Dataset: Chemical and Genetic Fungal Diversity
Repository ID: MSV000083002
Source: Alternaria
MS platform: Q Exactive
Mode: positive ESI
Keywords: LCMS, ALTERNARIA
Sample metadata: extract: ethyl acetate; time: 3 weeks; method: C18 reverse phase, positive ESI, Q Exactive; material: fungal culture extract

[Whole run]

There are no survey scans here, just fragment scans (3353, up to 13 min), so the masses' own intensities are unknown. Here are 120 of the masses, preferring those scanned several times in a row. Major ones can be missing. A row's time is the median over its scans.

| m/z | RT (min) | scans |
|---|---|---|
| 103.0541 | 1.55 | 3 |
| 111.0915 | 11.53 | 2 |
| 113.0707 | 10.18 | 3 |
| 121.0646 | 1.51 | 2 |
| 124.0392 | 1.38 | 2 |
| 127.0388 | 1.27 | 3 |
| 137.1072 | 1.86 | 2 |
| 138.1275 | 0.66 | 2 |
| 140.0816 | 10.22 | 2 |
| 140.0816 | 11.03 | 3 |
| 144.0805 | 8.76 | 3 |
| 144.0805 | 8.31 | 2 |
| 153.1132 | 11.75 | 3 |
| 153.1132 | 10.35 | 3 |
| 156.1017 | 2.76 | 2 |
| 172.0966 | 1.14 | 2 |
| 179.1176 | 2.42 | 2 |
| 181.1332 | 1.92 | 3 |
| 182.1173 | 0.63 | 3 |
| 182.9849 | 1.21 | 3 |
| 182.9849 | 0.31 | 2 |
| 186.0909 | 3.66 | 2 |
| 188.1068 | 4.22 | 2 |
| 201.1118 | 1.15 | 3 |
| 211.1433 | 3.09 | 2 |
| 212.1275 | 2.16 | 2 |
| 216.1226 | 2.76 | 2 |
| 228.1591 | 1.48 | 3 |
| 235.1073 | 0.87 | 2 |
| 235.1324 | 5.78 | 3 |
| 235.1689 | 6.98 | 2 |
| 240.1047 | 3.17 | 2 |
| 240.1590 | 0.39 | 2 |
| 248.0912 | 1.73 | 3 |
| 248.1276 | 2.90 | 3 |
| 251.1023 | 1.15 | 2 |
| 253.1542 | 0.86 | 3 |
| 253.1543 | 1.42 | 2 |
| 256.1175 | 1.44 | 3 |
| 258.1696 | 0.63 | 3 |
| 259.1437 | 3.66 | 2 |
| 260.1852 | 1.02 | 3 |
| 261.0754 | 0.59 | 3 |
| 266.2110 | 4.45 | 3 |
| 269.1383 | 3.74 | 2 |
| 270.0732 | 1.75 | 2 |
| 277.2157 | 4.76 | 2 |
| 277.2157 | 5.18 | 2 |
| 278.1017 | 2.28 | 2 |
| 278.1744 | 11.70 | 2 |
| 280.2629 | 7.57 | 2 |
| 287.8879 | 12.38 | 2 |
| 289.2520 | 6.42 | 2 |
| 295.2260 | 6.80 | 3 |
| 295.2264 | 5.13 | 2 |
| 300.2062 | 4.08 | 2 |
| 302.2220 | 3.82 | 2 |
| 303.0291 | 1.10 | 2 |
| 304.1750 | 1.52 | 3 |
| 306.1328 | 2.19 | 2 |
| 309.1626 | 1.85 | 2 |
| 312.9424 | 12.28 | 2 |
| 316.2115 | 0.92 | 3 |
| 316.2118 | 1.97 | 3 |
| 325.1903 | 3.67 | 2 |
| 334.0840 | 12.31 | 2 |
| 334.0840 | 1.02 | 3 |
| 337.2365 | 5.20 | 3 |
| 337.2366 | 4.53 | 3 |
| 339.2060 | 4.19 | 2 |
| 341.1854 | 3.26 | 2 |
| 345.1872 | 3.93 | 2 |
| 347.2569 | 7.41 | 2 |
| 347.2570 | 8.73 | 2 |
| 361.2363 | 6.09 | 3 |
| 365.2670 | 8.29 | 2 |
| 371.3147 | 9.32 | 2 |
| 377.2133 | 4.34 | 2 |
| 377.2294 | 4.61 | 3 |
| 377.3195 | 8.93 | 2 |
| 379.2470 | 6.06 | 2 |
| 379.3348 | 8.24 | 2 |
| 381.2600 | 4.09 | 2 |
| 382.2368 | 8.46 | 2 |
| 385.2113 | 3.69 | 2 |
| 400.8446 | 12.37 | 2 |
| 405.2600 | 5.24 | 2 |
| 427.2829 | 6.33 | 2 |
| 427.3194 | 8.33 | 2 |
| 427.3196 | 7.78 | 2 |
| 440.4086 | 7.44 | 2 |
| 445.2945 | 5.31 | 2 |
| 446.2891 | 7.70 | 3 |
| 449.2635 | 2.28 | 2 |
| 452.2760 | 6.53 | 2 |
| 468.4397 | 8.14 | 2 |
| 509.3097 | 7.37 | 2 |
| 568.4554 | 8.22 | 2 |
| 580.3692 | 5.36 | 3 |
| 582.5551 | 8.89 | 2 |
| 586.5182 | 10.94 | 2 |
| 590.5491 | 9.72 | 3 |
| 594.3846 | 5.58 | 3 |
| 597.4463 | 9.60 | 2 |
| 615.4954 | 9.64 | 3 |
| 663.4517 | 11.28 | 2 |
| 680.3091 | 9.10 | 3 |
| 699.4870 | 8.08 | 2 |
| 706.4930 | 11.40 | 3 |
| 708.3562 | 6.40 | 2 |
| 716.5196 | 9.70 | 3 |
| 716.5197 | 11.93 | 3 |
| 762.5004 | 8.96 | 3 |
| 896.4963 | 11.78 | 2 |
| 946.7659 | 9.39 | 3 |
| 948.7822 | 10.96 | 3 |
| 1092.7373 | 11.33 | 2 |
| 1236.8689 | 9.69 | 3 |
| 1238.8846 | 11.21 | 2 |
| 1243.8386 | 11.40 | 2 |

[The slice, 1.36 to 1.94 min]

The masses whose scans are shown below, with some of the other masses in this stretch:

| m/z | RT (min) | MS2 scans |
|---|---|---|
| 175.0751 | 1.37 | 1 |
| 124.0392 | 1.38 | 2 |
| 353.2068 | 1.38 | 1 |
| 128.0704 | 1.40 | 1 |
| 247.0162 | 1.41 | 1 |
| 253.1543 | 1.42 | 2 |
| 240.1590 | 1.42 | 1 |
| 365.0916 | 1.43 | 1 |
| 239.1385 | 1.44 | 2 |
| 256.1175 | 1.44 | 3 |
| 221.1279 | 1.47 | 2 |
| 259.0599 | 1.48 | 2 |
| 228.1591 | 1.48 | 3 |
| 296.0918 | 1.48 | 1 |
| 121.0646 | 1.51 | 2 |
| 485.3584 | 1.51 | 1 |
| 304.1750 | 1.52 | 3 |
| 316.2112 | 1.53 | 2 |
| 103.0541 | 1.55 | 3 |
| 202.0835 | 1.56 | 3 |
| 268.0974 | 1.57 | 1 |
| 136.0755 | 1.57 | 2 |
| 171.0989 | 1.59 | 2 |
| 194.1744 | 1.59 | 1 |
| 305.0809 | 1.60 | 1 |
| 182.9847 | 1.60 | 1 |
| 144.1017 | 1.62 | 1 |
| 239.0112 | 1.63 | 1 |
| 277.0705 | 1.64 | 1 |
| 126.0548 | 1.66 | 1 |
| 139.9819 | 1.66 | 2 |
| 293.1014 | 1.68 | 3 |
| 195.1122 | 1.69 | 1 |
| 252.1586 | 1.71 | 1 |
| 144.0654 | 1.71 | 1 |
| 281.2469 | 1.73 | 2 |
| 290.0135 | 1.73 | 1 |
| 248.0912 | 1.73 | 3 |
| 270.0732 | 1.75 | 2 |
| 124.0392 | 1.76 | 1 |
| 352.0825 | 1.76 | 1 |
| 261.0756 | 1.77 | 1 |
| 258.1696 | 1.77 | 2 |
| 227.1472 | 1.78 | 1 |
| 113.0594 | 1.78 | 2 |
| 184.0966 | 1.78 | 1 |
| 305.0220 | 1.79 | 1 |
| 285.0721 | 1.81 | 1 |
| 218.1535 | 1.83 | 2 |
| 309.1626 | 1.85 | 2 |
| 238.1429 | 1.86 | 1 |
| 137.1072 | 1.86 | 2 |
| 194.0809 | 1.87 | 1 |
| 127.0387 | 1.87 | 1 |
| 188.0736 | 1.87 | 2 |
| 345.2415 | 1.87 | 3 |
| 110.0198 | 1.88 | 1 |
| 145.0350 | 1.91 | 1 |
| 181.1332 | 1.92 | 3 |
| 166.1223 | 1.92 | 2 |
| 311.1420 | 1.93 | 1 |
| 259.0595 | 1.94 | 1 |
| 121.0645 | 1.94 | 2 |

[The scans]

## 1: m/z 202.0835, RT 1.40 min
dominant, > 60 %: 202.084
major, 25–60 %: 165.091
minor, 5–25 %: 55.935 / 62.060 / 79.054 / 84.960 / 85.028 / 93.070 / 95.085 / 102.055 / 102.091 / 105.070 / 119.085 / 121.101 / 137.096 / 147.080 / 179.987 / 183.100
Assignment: Ion formula C10H13NNaO2+; adduct and structure open. This ion alone may not settle the call. Estimated probability 0.92.
Annotated peaks: 202.084 precursor | 165.091 C10H13O2+ loss of NNa | 147.080 C10H11O+ loss of H2NNaO | 137.096 C9H13O+ loss of CNNaO | 121.101 C9H13+ loss of CNNaO2 | 119.085 C9H11+ loss of CH2NNaO2 | 105.070 C8H9+ loss of C2H4NNaO2 | 102.055 C4H8NO2+ | 95.085 C7H11+ | 93.070 C7H9+ | 85.028 C4H5O2+ | 79.054 C6H7+ | 62.060 C2H8NO+

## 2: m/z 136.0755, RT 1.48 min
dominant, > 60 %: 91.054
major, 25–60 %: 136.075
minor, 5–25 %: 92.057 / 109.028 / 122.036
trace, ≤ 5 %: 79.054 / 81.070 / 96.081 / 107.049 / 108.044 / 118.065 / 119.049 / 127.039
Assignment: Ion formula C8H10NO+; adduct and structure open. Estimated probability 1.00.
Annotated peaks: 136.075 precursor | 91.054 C7H7+ loss of CH3NO

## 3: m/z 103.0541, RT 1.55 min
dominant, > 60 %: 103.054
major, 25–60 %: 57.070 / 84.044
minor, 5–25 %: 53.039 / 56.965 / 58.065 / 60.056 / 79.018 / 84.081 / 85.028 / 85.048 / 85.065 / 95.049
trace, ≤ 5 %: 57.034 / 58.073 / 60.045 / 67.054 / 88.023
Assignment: Small ions: 53.039 C4H5+.

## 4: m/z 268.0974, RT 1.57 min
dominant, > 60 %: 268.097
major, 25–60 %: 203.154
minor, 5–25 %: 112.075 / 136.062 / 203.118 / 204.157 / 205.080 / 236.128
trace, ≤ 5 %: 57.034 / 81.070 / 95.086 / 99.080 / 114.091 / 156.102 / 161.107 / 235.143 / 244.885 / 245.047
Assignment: Small ions: 161.107 C10H13N2+, 136.062 C5H6N5+, 114.091 C6H12NO+, 112.075 C6H10NO+, 99.080 C6H11O+, 81.070 C6H9+, 57.034 C3H5O+.

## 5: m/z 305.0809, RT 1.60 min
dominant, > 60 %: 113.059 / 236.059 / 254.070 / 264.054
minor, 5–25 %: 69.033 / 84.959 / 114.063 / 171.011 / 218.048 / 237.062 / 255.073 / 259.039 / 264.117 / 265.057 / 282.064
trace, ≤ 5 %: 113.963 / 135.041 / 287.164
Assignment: Small ions: 113.059 C6H9O2+, 69.033 C4H5O+.

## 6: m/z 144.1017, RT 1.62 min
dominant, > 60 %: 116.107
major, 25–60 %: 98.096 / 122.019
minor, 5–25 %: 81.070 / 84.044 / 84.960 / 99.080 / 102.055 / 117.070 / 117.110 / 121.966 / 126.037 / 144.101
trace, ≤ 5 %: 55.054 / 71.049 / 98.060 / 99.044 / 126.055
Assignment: Ion formula C7H14NO2+; adduct and structure open. Estimated probability 1.00.
Annotated peaks: 144.101 precursor | 116.107 C6H14NO+ loss of CO | 102.055 C4H8NO2+ loss of C3H6 | 99.080 C6H11O+ loss of CH3NO | 99.044 C5H7O2+ loss of C2H7N | 98.096 C6H12N+ loss of CH2O2 | 98.060 C5H8NO+ loss of C2H6O | 84.044 C4H6NO+ loss of C3H8O | 81.070 C6H9+ loss of CH5NO2 | 71.049 C4H7O+ loss of C3H7NO | 55.054 C4H7+ loss of C3H7NO2

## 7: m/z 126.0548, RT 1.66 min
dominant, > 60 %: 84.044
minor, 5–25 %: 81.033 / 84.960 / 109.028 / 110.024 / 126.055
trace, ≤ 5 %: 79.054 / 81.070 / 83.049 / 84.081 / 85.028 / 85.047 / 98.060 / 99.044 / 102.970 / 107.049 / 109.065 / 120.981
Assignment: Likely formula C6H7NO2 ([M+H]+, ion C6H8NO2+). Estimated probability 0.88.
Ranked candidates for C6H7NO2 [M+H]+: 1-(3-hydroxy-1H-pyrrol-2-yl)ethanone, CC(=O)c1[nH]ccc1O, p=0.04 | CC(=O)c1cc[nH]c1O (in silico), p=0.04 | 1-(5-hydroxy-1H-pyrrol-2-yl)ethanone, CC(=O)c1ccc(O)[nH]1, p=0.04 | other, p=0.88
Annotated peaks: 126.055 precursor | 110.024 C5H4NO2+ loss of CH4 | 109.028 C6H5O2+ loss of NH3 | 84.044 C4H6NO+ loss of C2H2O | 81.033 C5H5O+ loss of CH3NO

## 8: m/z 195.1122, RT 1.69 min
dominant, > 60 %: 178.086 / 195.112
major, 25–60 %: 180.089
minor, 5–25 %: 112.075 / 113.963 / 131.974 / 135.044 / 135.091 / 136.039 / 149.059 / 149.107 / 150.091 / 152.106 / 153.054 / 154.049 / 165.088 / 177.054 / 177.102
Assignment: Tentative composition C10H15N2O2+. Estimated probability 0.78.
Ranked candidates for C10H14N2O2 [M+H]+: O=C1C2CCCN2C(=O)C2CCCN12, p=0.21 | C=CCC1NC(=O)C2CCCN2C1=O, p=0.05 | other, p=0.74
Annotated peaks: 195.112 precursor | 180.089 C9H12N2O2+• | 178.086 C10H12NO2+ loss of NH3 | 177.102 C10H13N2O+ loss of H2O | 152.106 C9H14NO+ loss of HNCO | 150.091 C9H12NO+ loss of CH3NO | 149.107 C9H13N2+ loss of CH2O2 | 149.059 C9H9O2+ loss of CH6N2 | 136.039 C7H6NO2+ loss of C3H9N | 135.091 C8H11N2+ loss of C2H4O2 | 135.044 C8H7O2+ loss of C2H8N2 | 112.075 C6H10NO+ loss of C4H5NO

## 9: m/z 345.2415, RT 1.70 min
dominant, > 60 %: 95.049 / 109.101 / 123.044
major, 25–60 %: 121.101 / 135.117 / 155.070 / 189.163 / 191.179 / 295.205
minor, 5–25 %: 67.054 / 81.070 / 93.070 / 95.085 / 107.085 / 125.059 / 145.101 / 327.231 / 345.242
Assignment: Ion formula C22H33O3+; adduct and structure open. Estimated probability 1.00. Likely class: Prenol lipids.
Annotated peaks: 345.242 precursor | 327.231 C22H31O2+ loss of H2O | 295.205 C21H27O+ | 191.179 C14H23+ | 189.163 C14H21+ | 155.070 C8H11O3+ | 145.101 C11H13+ | 135.117 C10H15+ | 125.059 C7H9O2+ | 123.044 C7H7O2+ | 121.101 C9H13+ | 109.101 C8H13+ | 107.085 C8H11+ | 95.085 C7H11+ | 95.049 C6H7O+ | 93.070 C7H9+ | 81.070 C6H9+ | 67.054 C5H7+

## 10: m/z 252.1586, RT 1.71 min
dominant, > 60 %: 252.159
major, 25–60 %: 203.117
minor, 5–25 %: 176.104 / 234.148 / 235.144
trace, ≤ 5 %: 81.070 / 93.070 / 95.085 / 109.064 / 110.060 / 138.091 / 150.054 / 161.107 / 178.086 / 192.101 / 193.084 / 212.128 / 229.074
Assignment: Tentative composition C14H22NO3+.

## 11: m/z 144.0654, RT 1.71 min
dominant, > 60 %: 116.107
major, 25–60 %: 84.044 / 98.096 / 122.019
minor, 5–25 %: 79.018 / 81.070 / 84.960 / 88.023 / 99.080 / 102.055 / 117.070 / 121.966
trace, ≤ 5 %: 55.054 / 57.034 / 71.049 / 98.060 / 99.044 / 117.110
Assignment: Tentative composition C6H10NO3+. Much of the strong signal is not assigned to this ion.

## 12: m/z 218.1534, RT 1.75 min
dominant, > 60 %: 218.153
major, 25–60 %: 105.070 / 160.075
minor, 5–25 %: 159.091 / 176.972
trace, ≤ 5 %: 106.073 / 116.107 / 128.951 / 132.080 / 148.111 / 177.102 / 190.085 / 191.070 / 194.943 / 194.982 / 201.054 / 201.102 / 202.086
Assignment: Likely formula C14H19NO ([M+H]+, ion C14H20NO+). Estimated probability 0.83.
Annotated peaks: 218.153 precursor | 160.075 C10H10NO+ loss of C4H10 | 116.107 C6H14NO+ | 105.070 C8H9+

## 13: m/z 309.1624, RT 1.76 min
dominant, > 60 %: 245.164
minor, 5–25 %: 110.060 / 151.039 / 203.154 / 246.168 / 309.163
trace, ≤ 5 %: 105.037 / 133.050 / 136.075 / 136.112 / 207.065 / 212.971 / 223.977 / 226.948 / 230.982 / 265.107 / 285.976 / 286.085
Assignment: Tentative composition C16H25N2O2S+. Estimated probability 0.51.
Annotated peaks: 309.163 precursor | 245.164 C15H21N2O+ loss of CH4OS | 203.154 C13H19N2+ | 110.060 C6H8NO+ | 105.037 C4H9OS+

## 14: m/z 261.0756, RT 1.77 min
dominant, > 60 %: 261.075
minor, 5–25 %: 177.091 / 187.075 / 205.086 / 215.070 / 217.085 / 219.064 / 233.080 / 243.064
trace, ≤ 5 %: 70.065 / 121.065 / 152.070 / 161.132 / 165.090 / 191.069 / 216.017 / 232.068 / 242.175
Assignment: Likely formula C14H12O5 ([M+H]+, ion C14H13O5+). Estimated probability 0.70.
Ranked candidates for C14H12O5 [M+H]+: COc1cc(O)c2c(=O)oc3c(c2c1)C(=O)CC3C, p=0.05 | 1-deoxyrubralactone, COc1cc(O)c2c(=O)oc3c(c2c1)C(C)CC3=O, p=0.05 | 6-hydroxy-2,3,8-trimethyl-4-oxochromene-5,7-dicarbaldehyde, Cc1oc2c(C)c(C=O)c(O)c(C=O)c2c(=O)c1C, p=0.04 | other, p=0.86
Annotated peaks: 261.075 precursor | 243.064 C14H11O4+ loss of H2O | 233.080 C13H13O4+ loss of CO | 219.064 C12H11O4+ loss of C2H2O | 217.085 C13H13O3+ loss of CO2 | 215.070 C13H11O3+ loss of CH2O2 | 205.086 C12H13O3+ loss of C2O2 | 191.069 C11H11O3+ loss of C3H2O2 | 187.075 C12H11O2+ loss of C2H2O3 | 177.091 C11H13O2+ loss of C3O3 | 121.065 C8H9O+

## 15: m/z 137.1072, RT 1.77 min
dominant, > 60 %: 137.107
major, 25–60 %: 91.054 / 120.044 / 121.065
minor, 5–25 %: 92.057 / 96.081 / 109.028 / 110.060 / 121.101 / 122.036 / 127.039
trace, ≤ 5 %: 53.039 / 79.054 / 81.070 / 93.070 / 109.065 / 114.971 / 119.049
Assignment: Tentative composition C8H13N2+. This spectrum alone may not be enough to confirm it.

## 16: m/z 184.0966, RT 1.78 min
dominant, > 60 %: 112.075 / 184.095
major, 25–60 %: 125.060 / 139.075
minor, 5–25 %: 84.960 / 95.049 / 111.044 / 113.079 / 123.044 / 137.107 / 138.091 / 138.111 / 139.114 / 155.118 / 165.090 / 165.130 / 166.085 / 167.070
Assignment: Ion formula C9H14NO3+; adduct and structure open. Estimated probability 0.98.
Annotated peaks: 184.095 precursor | 167.070 C9H11O3+ loss of NH3 | 166.085 C9H12NO2+ loss of H2O | 139.075 C8H11O2+ loss of CH3NO | 138.091 C8H12NO+ loss of CH2O2 | 125.060 C7H9O2+ loss of C2H5NO | 123.044 C7H7O2+ loss of C2H7NO | 112.075 C6H10NO+ loss of C3H4O2 | 111.044 C6H7O2+ loss of C3H7NO | 95.049 C6H7O+ loss of C3H7NO2

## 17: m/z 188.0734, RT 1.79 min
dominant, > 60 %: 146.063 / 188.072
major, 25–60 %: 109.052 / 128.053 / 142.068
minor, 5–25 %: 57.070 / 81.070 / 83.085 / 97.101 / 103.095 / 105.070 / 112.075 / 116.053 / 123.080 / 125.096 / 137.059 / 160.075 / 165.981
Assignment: Ion formula C8H14NO2S+; adduct and structure open. Estimated probability 1.00.
Annotated peaks: 188.072 precursor | 146.063 C6H12NOS+ loss of C2H2O | 142.068 C7H12NS+ loss of CH2O2 | 137.059 C8H9O2+ | 128.053 C6H10NS+ loss of C2H4O2 | 125.096 C8H13O+ loss of HNOS | 123.080 C8H11O+ loss of H3NOS | 116.053 C5H10NS+ loss of C3H4O2 | 112.075 C6H10NO+ loss of C2H4OS | 109.052 C6H7NO+• | 105.070 C8H9+ | 97.101 C7H13+ loss of CHNO2S | 83.085 C6H11+ | 81.070 C6H9+ | 57.070 C4H9+

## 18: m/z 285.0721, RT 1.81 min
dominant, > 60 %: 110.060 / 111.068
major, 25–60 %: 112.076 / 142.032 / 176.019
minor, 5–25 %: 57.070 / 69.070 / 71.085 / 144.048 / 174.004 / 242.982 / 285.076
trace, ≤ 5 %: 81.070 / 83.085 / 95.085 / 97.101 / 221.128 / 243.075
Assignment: Likely formula C12H16N2O2S2 ([M+H]+, ion C12H17N2O2S2+). Estimated probability 0.81.
Ranked candidates for C12H16N2O2S2 [M+H]+: Cc1nc(CS(=O)Cc2nc(C)c(C)s2)oc1C, p=0.14 | OCC1(SSC2(CO)C=CC=CN2)C=CC=CN1, p=0.05 | other, p=0.81
Annotated peaks: 176.019 C6H10NOS2+ | 174.004 C6H8NOS2+ | 144.048 C6H10NOS+ | 142.032 C6H8NOS+ | 112.076 C6H10NO+ | 110.060 C6H8NO+ | 95.085 C7H11+ | 83.085 C6H11+ | 81.070 C6H9+ | 71.085 C5H11+ | 69.070 C5H9+ | 57.070 C4H9+

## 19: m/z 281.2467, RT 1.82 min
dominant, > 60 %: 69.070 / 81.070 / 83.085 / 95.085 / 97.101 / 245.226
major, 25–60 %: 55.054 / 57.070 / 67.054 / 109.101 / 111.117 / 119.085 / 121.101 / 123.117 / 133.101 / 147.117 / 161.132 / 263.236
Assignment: Ion formula C18H33O2+; adduct and structure open. Estimated probability 1.00. Likely class: Fatty Acyls.
Annotated peaks: 263.236 C18H31O+ loss of H2O | 245.226 C18H29+ loss of 2 H2O | 147.117 C11H15+ | 133.101 C10H13+ | 123.117 C9H15+ | 121.101 C9H13+ | 119.085 C9H11+ | 111.117 C8H15+ | 109.101 C8H13+ | 97.101 C7H13+ | 95.085 C7H11+ | 83.085 C6H11+ | 81.070 C6H9+ | 69.070 C5H9+ | 67.054 C5H7+ | 57.070 C4H9+ | 55.054 C4H7+

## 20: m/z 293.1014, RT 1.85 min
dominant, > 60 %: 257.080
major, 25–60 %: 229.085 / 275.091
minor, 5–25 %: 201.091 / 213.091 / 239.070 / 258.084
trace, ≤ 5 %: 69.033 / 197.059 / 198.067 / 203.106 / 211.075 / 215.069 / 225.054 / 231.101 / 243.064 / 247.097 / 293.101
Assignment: Level 2: Altenuene | C15H16O6 | [M+H]+ | COc1cc(O)c2c(c1)C1=CC(O)C(O)CC1(C)OC2=O. (Benzopyrans).
Annotated peaks: 293.101 precursor | 275.091 C15H15O5+ loss of H2O | 257.080 C15H13O4+ loss of 2 H2O | 239.070 C15H11O3+ loss of 3 H2O | 231.101 C14H15O3+ loss of CH2O3 | 229.085 C14H13O3+ loss of CH2O2 + H2O | 225.054 C14H9O3+ | 215.069 C13H11O3+ loss of C2H6O3 | 213.091 C14H13O2+ loss of CH4O4 | 211.075 C14H11O2+ | 203.106 C13H15O2+ loss of C2H2O4 | 201.091 C13H13O2+ loss of C2H4O4 | 197.059 C13H9O2+ | 69.033 C4H5O+

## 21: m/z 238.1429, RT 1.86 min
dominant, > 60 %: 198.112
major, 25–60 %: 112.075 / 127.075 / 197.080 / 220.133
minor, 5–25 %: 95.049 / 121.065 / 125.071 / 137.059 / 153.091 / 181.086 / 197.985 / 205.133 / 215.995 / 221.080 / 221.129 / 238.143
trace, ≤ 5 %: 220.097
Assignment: Tentative composition C13H20NO3+. Estimated probability 0.89.
Annotated peaks: 238.143 precursor | 220.133 C13H18NO2+ loss of H2O | 198.112 C10H16NO3+ loss of C3H4 | 181.086 C10H13O3+ loss of C3H7N | 153.091 C9H13O2+ loss of C4H7NO | 137.059 C8H9O2+ | 127.075 C7H11O2+ | 121.065 C8H9O+ | 112.075 C6H10NO+ | 95.049 C6H7O+

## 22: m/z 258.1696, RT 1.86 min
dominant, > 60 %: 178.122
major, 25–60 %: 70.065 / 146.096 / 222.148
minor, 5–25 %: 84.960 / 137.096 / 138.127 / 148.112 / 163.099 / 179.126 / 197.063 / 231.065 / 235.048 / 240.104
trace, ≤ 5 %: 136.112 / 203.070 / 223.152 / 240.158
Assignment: Likely formula C13H23NO4 ([M+H]+, ion C13H24NO4+). Estimated probability 0.84.
Annotated peaks: 240.158 C13H22NO3+ loss of H2O | 222.148 C13H20NO2+ loss of 2 H2O | 178.122 C11H16NO+ | 148.112 C10H14N+ | 146.096 C10H12N+ | 138.127 C9H16N+ | 137.096 C9H13O+ | 70.065 C4H8N+

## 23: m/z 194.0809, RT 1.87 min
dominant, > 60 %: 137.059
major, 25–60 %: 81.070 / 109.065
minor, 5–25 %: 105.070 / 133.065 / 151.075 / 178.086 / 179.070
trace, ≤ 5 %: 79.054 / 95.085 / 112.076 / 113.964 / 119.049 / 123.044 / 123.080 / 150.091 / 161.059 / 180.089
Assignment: Ion formula C10H12NO3+; adduct and structure open. Estimated probability 0.96.
Annotated peaks: 151.075 C9H11O2+ loss of HNCO | 150.091 C9H12NO+ loss of CO2 | 137.059 C8H9O2+ loss of C2H3NO | 133.065 C9H9O+ loss of CH3NO2 | 123.080 C8H11O+ loss of C2HNO2 | 109.065 C7H9O+ loss of C3H3NO2 | 105.070 C8H9+ loss of C2H3NO3 | 81.070 C6H9+

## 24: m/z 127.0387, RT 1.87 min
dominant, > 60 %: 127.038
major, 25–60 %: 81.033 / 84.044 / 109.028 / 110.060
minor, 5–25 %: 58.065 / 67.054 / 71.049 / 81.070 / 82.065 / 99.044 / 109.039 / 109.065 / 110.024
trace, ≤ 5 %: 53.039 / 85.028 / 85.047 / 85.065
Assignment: Ion formula C6H7O3+; adduct and structure open.

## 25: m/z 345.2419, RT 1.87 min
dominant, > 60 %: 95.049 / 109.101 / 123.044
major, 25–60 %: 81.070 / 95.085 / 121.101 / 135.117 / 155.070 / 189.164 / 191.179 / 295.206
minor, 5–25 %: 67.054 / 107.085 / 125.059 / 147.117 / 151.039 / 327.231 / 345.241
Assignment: Ion formula C22H33O3+; adduct and structure open. Estimated probability 1.00. Likely class: Prenol lipids.
Annotated peaks: 345.241 precursor | 327.231 C22H31O2+ loss of H2O | 295.206 C21H27O+ | 191.179 C14H23+ | 189.164 C14H21+ | 155.070 C8H11O3+ | 151.039 C8H7O3+ | 147.117 C11H15+ | 135.117 C10H15+ | 125.059 C7H9O2+ | 123.044 C7H7O2+ | 121.101 C9H13+ | 109.101 C8H13+ | 107.085 C8H11+ | 95.085 C7H11+ | 95.049 C6H7O+ | 81.070 C6H9+ | 67.054 C5H7+

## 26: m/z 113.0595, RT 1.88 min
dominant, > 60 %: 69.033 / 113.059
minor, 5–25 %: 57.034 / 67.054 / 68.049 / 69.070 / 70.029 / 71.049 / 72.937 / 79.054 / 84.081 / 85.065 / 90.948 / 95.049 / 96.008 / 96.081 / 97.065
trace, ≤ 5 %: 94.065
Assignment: Ion formula C6H9O2+; adduct and structure open. Estimated probability 1.00.
Ranked candidates for C6H10O3 [M+H-H2O]+: (Hydroxyethyl)methacrylate, C=C(C)C(=O)OCCO, p=0.14 | other, p=0.86
Annotated peaks: 113.059 precursor | 95.049 C6H7O+ loss of H2O | 85.065 C5H9O+ loss of CO | 71.049 C4H7O+ loss of C2H2O | 69.070 C5H9+ loss of CO2 | 69.033 C4H5O+ loss of C2H4O | 67.054 C5H7+ loss of CH2O2 | 57.034 C3H5O+ loss of C3H4O

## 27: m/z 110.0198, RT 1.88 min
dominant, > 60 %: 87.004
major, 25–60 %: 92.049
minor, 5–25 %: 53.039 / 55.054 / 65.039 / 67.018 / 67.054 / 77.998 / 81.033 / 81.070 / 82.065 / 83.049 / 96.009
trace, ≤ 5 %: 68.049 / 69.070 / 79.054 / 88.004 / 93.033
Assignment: Small ions: 65.039 C5H5+.

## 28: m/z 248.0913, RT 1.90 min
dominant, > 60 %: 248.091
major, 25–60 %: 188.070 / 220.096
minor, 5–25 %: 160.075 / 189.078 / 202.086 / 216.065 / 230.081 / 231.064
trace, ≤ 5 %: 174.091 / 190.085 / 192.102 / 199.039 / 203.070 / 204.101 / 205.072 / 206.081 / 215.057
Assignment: Ion formula C13H14NO4+; adduct and structure open. Estimated probability 1.00.
Annotated peaks: 248.091 precursor | 231.064 C13H11O4+ loss of NH3 | 230.081 C13H12NO3+ loss of H2O | 220.096 C12H14NO3+ loss of CO | 216.065 C12H10NO3+ loss of CH4O | 206.081 C11H12NO3+ loss of C2H2O | 204.101 C12H14NO2+ loss of CO2 | 203.070 C12H11O3+ loss of CH3NO | 202.086 C12H12NO2+ loss of CH2O2 | 199.039 C12H7O3+ | 192.102 C11H14NO2+ loss of C2O2 | 190.085 C11H12NO2+ loss of C2H2O2 | 189.078 C11H11NO2+• | 188.070 C11H10NO2+ loss of C2H4O2 | 174.091 C11H12NO+ loss of C2H2O3 | 160.075 C10H10NO+ loss of C3H4O3

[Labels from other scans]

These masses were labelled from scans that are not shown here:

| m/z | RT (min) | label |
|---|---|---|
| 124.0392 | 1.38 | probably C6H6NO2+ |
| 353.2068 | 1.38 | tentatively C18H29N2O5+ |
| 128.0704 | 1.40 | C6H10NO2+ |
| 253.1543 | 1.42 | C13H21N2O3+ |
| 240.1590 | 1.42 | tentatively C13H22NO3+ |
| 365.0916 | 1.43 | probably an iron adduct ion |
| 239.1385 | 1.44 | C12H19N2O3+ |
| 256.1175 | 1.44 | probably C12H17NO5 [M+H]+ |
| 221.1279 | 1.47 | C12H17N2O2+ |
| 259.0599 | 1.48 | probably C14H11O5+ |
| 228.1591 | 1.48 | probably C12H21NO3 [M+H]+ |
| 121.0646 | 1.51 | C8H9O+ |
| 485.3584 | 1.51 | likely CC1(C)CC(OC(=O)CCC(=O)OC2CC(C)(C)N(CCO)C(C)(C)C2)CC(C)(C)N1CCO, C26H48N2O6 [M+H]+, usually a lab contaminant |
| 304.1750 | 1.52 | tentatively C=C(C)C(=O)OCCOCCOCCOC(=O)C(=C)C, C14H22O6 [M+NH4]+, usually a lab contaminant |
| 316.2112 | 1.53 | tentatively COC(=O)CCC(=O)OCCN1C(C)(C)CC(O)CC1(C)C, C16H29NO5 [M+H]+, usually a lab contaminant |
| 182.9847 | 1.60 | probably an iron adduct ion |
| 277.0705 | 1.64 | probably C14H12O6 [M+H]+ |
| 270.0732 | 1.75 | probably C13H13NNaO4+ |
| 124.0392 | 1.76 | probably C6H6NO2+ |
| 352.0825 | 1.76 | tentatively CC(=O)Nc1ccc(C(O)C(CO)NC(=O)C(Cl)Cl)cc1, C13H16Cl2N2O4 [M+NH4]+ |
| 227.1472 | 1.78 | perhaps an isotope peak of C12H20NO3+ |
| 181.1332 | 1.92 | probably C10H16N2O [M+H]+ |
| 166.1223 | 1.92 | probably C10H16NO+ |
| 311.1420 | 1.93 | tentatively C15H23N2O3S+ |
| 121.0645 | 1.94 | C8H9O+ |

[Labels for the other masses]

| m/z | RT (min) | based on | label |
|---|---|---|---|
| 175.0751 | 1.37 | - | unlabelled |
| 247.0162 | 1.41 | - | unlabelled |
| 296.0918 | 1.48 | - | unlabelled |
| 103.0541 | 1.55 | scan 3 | unlabelled |
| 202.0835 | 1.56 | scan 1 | probably C10H13NNaO2+ |
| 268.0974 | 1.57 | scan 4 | unlabelled |
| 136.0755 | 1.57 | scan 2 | C8H10NO+ |
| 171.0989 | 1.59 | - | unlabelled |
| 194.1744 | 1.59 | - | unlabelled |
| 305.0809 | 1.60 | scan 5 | unlabelled |
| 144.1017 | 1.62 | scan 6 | C7H14NO2+ |
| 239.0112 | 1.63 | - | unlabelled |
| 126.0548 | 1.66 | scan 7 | probably C6H7NO2 [M+H]+ |
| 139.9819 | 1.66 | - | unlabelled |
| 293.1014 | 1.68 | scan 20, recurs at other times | putatively Altenuene, C15H16O6 [M+H]+ (perhaps background, or a peak's tail) |
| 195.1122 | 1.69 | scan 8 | tentatively C10H15N2O2+ |
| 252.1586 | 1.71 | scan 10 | tentatively C14H22NO3+ |
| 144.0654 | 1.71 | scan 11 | tentatively C6H10NO3+ (the spectrum may be mixed) |
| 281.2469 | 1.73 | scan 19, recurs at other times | C18H33O2+ (perhaps background, or a peak's tail) |
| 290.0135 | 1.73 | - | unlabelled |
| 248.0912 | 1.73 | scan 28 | C13H14NO4+ |
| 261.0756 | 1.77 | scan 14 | probably C14H12O5 [M+H]+ |
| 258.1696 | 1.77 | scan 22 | probably C13H23NO4 [M+H]+ |
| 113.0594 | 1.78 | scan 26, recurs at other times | C6H9O2+ (perhaps background, or a peak's tail) |
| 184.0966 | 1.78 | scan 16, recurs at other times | C9H14NO3+ (perhaps background, or a peak's tail) |
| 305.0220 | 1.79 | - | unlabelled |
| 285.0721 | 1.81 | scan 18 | probably C12H16N2O2S2 [M+H]+ |
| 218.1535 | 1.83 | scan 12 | probably C14H19NO [M+H]+ |
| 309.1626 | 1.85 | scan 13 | tentatively C16H25N2O2S+ |
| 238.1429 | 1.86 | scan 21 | tentatively C13H20NO3+ |
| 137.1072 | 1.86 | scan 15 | tentatively C8H13N2+ |
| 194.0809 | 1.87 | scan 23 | C10H12NO3+ |
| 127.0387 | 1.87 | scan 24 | probably C6H7O3+ |
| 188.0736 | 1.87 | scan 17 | C8H14NO2S+ |
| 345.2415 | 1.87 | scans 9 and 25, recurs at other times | C22H33O3+ (perhaps background, or a peak's tail) |
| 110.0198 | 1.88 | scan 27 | unlabelled |
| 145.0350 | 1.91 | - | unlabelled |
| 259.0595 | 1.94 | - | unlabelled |